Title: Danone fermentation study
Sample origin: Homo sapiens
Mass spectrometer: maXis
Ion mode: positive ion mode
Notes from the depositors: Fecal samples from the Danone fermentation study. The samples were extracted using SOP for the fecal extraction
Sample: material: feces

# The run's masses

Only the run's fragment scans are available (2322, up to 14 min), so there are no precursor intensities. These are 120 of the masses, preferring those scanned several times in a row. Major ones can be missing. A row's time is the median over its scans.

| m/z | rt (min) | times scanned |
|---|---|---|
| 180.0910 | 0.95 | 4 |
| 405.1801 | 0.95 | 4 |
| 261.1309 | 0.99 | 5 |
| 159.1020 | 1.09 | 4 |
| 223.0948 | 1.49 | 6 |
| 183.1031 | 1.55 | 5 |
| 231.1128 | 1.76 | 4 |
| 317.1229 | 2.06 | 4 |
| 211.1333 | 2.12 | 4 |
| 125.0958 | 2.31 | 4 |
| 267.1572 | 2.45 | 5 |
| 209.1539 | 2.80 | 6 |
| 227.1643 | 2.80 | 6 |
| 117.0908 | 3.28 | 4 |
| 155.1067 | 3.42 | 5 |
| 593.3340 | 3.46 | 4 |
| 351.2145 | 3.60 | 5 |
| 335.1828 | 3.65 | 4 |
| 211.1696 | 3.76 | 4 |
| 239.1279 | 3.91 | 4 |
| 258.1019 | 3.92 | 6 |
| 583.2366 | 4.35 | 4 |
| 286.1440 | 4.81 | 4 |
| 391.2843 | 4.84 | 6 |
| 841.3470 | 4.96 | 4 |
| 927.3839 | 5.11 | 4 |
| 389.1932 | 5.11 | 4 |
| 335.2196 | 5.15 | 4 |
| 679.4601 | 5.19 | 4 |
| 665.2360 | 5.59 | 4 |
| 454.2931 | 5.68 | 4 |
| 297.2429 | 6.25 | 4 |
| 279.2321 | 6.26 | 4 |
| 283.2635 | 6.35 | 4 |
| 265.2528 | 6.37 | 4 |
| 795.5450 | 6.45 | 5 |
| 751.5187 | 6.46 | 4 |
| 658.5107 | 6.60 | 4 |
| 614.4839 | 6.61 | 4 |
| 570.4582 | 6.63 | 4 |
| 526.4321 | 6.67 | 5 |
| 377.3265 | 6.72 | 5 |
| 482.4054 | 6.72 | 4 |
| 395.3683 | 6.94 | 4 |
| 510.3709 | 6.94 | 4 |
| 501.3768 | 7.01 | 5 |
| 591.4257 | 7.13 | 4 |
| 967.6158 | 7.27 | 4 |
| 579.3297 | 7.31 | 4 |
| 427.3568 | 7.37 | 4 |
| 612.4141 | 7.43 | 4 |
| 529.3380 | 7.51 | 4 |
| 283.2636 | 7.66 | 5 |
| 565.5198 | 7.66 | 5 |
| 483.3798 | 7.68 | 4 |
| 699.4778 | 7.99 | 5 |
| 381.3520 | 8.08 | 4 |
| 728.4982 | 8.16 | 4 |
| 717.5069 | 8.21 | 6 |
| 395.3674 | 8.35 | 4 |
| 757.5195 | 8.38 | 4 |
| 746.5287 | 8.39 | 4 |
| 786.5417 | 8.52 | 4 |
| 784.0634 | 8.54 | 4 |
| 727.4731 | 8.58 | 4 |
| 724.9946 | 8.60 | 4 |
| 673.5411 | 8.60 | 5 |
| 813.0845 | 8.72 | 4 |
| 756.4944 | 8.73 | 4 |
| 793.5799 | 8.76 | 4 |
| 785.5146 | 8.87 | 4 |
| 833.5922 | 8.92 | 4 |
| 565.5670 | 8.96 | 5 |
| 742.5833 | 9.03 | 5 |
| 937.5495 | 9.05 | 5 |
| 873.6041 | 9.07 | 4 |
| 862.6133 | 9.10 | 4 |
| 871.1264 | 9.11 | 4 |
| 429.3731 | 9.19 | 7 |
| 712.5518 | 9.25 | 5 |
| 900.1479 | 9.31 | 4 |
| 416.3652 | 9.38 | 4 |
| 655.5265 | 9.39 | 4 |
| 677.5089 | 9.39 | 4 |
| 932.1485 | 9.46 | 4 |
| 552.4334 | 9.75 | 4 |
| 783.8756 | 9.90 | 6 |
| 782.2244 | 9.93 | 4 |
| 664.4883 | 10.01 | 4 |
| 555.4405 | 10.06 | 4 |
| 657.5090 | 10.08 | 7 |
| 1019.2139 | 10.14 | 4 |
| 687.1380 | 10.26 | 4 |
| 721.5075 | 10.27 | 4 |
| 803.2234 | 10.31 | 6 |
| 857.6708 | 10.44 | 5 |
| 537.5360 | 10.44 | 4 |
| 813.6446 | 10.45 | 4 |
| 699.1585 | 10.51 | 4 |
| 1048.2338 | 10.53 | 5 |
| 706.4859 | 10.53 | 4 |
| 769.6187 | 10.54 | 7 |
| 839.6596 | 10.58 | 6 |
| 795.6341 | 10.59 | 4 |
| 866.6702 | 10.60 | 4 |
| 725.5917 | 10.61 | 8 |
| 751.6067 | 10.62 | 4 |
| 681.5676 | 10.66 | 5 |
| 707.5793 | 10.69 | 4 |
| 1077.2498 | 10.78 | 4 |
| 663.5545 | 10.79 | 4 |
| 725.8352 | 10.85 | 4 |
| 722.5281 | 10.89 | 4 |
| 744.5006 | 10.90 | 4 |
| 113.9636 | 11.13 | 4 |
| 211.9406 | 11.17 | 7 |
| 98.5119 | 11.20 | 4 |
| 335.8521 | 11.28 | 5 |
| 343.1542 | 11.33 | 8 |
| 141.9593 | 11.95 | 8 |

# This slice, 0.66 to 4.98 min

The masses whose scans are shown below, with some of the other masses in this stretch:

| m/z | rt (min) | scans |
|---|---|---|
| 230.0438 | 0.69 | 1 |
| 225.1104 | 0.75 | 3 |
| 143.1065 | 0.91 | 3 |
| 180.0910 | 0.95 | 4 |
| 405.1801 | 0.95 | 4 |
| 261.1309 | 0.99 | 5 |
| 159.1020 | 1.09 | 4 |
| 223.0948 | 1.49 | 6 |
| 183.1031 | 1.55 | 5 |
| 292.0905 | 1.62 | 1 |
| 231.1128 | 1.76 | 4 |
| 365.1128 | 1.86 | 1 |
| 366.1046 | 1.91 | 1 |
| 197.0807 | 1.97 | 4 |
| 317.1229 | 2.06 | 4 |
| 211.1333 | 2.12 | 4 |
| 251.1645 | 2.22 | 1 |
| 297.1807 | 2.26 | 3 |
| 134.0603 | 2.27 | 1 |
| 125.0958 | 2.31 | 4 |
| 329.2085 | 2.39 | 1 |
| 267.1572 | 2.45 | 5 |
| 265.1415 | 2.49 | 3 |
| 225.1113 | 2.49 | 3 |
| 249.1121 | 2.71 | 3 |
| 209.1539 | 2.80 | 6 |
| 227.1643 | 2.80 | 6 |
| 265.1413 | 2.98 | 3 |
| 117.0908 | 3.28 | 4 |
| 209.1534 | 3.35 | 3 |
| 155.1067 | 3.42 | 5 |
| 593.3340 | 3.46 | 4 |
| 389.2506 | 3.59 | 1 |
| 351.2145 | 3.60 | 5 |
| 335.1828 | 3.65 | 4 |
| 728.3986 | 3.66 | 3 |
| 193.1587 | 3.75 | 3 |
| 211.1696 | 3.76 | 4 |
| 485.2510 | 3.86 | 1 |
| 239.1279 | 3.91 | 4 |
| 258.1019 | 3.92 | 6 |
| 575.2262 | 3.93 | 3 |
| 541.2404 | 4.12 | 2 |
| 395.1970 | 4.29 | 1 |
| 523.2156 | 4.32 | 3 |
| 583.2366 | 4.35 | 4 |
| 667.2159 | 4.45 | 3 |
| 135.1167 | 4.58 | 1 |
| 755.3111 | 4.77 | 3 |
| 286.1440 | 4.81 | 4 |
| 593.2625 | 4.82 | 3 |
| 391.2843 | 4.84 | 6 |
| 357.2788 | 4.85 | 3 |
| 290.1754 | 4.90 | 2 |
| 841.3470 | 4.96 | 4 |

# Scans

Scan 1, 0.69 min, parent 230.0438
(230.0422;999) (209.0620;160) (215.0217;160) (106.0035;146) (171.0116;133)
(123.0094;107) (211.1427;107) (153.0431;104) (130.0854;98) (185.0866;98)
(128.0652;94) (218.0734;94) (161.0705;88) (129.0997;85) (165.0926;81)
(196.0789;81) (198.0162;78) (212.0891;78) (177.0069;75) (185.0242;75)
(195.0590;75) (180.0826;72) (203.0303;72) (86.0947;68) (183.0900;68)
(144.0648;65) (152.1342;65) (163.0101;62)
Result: Best ion formula, uncertain: C10H9NNaO4+. This ion alone may not settle the call.

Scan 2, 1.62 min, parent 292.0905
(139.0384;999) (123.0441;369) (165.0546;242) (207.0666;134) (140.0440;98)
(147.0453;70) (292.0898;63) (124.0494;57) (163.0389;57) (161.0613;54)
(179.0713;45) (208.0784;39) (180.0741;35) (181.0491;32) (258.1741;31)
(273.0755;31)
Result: Best ion formula, uncertain: C15H15O6+. The selected precursor is its M+1 isotope peak. Confidence 0.68.

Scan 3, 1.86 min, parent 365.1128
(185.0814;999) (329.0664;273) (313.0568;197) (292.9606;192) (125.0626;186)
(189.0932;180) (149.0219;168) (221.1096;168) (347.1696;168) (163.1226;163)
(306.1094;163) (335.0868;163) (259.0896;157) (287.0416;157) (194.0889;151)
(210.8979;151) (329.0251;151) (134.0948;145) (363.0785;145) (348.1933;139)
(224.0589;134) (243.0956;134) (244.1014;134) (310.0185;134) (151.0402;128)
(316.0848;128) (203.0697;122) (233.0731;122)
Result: Best ion formula, uncertain: C20H17N2O5+.

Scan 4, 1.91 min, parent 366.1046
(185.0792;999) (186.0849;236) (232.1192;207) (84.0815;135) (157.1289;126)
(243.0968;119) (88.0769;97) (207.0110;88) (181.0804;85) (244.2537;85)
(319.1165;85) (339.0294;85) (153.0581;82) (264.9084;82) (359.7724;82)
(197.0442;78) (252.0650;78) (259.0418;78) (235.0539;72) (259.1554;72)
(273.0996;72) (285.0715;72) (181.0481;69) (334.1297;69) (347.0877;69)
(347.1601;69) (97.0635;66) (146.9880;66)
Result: Small ions: 84.0815 C5H10N+.

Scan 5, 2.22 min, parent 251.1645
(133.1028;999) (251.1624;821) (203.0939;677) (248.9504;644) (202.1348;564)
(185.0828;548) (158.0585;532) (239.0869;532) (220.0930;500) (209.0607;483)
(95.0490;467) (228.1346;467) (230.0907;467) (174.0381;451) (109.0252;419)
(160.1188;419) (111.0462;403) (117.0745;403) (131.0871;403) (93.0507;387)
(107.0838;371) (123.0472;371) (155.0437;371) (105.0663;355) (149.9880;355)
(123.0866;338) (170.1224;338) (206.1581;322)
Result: Best ion formula, uncertain: C15H23O3+.

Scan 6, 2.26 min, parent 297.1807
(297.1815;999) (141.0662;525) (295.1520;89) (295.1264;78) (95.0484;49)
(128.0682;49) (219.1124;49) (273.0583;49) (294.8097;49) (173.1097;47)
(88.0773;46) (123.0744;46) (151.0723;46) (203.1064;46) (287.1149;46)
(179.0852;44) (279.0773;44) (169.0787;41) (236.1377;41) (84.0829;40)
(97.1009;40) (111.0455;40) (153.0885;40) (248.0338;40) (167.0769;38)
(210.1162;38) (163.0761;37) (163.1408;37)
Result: Best ion formula, uncertain: C15H25N2O4+. Confidence 0.67.
Annotated peaks: m/z 95.0484 C6H7O+; m/z 97.1009 C7H13+; m/z 141.0662 C6H9N2O2+ loss of C9H16O2; m/z 163.0761 C10H11O2+ loss of C5H14N2O2; m/z 179.0852 C14H11+; m/z 203.1064 C13H15O2+; m/z 219.1124 C12H15N2O2+; m/z 297.1815 C15H25N2O4+ precursor

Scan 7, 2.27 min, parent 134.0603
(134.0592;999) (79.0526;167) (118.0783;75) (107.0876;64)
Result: Best ion formula, uncertain: C8H8NO+.

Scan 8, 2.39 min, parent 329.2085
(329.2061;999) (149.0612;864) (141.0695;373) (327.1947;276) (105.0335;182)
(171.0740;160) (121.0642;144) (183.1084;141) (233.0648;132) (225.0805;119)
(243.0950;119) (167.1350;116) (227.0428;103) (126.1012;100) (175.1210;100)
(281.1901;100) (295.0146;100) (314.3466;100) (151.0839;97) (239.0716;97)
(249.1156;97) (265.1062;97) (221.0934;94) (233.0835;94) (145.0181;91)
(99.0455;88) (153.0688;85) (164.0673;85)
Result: No annotation.

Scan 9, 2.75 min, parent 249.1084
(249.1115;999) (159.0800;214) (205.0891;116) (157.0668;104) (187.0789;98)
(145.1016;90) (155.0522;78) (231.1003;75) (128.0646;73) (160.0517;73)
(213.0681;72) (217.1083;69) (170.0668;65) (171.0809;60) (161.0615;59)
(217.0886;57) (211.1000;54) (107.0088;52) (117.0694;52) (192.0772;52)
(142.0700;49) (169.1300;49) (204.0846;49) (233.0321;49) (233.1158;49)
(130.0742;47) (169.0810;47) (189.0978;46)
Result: Unknown.

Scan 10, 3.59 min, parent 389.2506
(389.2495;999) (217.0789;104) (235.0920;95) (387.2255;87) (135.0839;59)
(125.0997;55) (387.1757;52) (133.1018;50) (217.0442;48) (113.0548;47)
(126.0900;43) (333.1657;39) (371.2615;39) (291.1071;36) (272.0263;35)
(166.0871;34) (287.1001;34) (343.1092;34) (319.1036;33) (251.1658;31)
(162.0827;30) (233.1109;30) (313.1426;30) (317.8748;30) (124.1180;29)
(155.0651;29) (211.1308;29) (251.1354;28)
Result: Small ions: 133.1018 C10H13+.

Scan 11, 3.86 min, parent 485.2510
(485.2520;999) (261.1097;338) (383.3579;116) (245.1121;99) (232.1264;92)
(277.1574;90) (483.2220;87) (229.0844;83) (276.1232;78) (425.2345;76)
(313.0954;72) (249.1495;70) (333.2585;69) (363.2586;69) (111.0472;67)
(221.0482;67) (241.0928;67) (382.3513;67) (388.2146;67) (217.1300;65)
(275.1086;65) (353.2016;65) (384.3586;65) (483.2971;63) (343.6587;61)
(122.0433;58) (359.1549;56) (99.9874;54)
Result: Best ion formula, uncertain: C26H38NaO7+. This ion alone may not settle the call.

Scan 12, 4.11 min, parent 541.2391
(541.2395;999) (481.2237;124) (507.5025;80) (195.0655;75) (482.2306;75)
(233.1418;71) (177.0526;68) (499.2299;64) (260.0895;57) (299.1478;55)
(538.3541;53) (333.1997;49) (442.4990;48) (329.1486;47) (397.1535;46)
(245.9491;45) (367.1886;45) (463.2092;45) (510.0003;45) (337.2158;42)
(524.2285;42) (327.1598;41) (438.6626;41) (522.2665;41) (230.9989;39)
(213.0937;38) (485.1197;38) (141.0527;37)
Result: Composition C28H38NaO9+; not identified further. This scan alone may not settle the call.

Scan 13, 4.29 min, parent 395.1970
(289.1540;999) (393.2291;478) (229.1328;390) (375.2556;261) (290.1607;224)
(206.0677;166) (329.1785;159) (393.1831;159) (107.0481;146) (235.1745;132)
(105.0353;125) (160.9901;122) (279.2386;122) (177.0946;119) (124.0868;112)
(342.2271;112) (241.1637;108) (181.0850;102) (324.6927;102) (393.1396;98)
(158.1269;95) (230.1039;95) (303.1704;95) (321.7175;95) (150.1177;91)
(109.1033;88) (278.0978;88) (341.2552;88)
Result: Ion C23H27N2O4+, likely [M+H]+ of C23H26N2O4; structure open.

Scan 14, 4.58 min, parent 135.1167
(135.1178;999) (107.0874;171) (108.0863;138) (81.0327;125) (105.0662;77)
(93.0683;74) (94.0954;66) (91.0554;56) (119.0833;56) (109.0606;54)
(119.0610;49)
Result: Composition C10H15+; not identified further.

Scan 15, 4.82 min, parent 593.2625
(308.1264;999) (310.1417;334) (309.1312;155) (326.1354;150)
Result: Composition C34H38N2NaO6+; not identified further. Confidence 0.96.
Annotated peaks: m/z 326.1354 C17H21NNaO4+

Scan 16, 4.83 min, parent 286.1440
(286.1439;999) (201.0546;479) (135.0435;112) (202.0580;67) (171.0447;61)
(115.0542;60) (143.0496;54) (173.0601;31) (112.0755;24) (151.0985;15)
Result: [M+H]+, C17H19NO3, C(C=Cc1ccc2c(c1)OCO2)=CC(=O)N1CCCCC1, Piperine [level 2] A positional isomer or stereoisomer could give the same spectrum.
Annotated peaks: m/z 112.0755 C6H10NO+ (*C(=O)N1CCCCC1); m/z 115.0542 C9H7+ loss of C8H13NO3; m/z 135.0435 C8H7O2+ loss of C9H13NO; m/z 143.0496 C10H7O+ loss of C7H13NO2; m/z 171.0447 C11H7O2+ loss of C6H13NO; m/z 173.0601 C11H9O2+ (*C=CC=Cc1ccc2c(c1)OCO2); m/z 201.0546 C12H9O3+ (*C(=O)C=CC=Cc1ccc2c(c1)OCO2); m/z 286.1439 C17H20NO3+ precursor

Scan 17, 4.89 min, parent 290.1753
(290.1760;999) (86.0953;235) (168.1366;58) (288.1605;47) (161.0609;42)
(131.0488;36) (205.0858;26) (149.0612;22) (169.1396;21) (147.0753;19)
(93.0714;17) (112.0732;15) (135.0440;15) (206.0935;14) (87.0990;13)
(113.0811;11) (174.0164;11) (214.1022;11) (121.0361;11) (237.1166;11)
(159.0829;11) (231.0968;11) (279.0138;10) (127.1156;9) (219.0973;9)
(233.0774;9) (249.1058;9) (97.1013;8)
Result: Composition C17H24NO3+; not identified further.

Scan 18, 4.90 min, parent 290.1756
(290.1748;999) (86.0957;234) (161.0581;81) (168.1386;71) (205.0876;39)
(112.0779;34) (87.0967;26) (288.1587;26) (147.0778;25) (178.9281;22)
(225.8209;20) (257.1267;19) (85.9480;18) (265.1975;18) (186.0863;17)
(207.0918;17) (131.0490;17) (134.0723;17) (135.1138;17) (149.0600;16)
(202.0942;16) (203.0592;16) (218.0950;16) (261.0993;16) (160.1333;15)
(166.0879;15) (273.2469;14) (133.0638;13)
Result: Composition C17H24NO3+; not identified further. Confidence 0.98.
Annotated peaks: m/z 86.0957 C5H12N+; m/z 131.0490 C9H7O+ loss of C8H17NO2; m/z 133.0638 C9H9O+ loss of C8H15NO2; m/z 149.0600 C9H9O2+ loss of C8H15NO; m/z 160.1333 C8H18NO2+ loss of C9H6O; m/z 168.1386 C10H18NO+ loss of C7H6O2; m/z 290.1748 C17H24NO3+ precursor

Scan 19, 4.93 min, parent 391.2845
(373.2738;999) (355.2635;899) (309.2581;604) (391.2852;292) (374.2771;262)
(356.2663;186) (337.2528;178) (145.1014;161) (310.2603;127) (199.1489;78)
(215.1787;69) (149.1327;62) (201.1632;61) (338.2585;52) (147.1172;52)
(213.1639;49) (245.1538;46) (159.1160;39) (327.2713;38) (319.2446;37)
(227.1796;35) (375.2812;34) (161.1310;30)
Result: [M+H]+, C24H38O4, CC(CCC(=O)O)C1CCC2C3CCC4CC(O)CCC4(C)C3CC(=O)C12C, 12-Ketolithocholic acid [level 2]. (Steroids and steroid derivatives).
Annotated peaks: m/z 145.1014 C11H13+; m/z 149.1327 C11H17+; m/z 199.1489 C15H19+ loss of C9H20O4; m/z 201.1632 C15H21+ loss of C9H18O4; m/z 213.1639 C16H21+ loss of C8H18O4; m/z 215.1787 C16H23+ loss of C8H16O4; m/z 227.1796 C17H23+ loss of C7H16O4; m/z 245.1538 C16H21O2+ loss of C8H18O2; m/z 309.2581 C23H33+; m/z 337.2528 C24H33O+ loss of 3 H2O; m/z 355.2635 C24H35O2+ loss of 2 H2O; m/z 373.2738 C24H37O3+ loss of H2O; m/z 391.2852 C24H39O4+ precursor

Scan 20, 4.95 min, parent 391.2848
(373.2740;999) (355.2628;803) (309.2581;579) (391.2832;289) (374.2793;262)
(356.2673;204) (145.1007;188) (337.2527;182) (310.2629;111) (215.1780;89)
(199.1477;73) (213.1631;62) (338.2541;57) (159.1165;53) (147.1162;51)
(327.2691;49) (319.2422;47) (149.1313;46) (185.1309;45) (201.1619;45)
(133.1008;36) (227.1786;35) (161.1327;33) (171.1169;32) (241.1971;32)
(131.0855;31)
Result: C24H38O4, seen as [M+H]+. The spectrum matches 12-Ketolithocholic acid, CC(CCC(=O)O)C1CCC2C3CCC4CC(O)CCC4(C)C3CC(=O)C12C (MSI level 2). Compound class: Lipids and lipid-like molecules / Steroids and steroid derivatives.
Annotated peaks: m/z 145.1007 C11H13+; m/z 149.1313 C11H17+; m/z 161.1327 C12H17+; m/z 199.1477 C15H19+ loss of C9H20O4; m/z 213.1631 C16H21+ loss of C8H18O4; m/z 215.1780 C16H23+ loss of C8H16O4; m/z 227.1786 C17H23+ loss of C7H16O4; m/z 309.2581 C23H33+; m/z 319.2422 C24H31+; m/z 327.2691 C23H35O+ loss of CH2O2 + H2O; m/z 337.2527 C24H33O+ loss of 3 H2O; m/z 355.2628 C24H35O2+ loss of 2 H2O; m/z 373.2740 C24H37O3+ loss of H2O; m/z 391.2832 C24H39O4+ precursor

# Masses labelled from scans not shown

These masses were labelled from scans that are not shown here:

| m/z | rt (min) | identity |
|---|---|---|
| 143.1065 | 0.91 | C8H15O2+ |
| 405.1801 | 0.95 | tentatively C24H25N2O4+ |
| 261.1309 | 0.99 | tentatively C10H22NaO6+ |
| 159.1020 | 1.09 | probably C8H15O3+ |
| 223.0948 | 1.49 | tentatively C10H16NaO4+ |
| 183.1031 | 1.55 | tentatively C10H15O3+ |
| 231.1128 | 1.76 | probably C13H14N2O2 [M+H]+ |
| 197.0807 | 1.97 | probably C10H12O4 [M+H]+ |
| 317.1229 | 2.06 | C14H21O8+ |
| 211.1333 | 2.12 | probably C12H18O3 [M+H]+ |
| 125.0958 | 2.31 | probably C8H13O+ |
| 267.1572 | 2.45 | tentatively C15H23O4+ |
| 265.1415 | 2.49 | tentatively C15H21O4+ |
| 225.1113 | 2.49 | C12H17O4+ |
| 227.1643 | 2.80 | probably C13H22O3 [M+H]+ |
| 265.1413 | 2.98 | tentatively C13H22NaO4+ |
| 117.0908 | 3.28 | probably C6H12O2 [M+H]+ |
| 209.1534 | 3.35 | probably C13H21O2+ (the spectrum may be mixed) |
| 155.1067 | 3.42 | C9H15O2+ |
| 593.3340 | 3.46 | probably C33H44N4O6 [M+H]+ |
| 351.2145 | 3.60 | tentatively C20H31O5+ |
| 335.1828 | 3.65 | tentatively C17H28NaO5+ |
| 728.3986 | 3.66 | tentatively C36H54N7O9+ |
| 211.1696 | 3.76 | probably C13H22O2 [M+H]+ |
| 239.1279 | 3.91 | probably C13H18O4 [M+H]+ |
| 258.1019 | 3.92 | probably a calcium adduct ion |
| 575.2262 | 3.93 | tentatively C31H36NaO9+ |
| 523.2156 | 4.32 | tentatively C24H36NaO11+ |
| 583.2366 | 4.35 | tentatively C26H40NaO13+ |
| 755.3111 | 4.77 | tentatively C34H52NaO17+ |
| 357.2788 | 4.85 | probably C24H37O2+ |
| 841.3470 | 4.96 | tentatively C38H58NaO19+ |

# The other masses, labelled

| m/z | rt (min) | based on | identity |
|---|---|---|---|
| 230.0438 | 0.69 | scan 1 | tentatively C10H9NNaO4+ |
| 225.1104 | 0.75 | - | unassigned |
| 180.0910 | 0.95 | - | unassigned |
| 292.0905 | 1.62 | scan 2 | perhaps an isotope peak of C15H15O6+ |
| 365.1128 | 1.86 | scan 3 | tentatively C20H17N2O5+ |
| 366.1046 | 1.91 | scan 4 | unassigned |
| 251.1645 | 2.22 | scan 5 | tentatively C15H23O3+ |
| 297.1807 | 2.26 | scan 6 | tentatively C15H25N2O4+ |
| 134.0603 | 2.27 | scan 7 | tentatively C8H8NO+ |
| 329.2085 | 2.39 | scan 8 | unassigned |
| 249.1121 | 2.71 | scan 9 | unassigned |
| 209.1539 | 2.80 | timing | probably [M+H-H2O]+ of the molecule that gives 227.1643 (C13H22O3) |
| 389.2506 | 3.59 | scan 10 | unassigned |
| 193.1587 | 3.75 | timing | probably [M+H-H2O]+ of the molecule that gives 211.1696 (C13H22O2) |
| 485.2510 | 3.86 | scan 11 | tentatively C26H38NaO7+ |
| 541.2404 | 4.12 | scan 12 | probably C28H38NaO9+ |
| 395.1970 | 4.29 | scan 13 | probably C23H26N2O4 [M+H]+ |
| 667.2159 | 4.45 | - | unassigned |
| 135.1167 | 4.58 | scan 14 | probably C10H15+ |
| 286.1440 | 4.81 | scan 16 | putatively Piperine, C17H19NO3 [M+H]+ |
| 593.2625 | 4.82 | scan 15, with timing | probably [2M+Na]+ of the molecule that gives 286.1440 (putatively Piperine) |
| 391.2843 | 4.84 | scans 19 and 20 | putatively 12-Ketolithocholic acid, C24H38O4 [M+H]+ |
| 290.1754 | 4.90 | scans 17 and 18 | probably C17H24NO3+ |

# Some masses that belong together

- At 2.80 min, 2 masses probably come from one molecule, C13H22O3: 227.1643 [M+H]+ and 209.1539 [M+H-H2O]+.
- At 3.76 min, 2 masses probably come from one molecule, C13H22O2: 211.1696 [M+H]+ and 193.1587 [M+H-H2O]+.
- At 4.81 min, 2 masses probably come from one molecule, putatively Piperine (C17H19NO3): 286.1440 [M+H]+ and 593.2625 [2M+Na]+.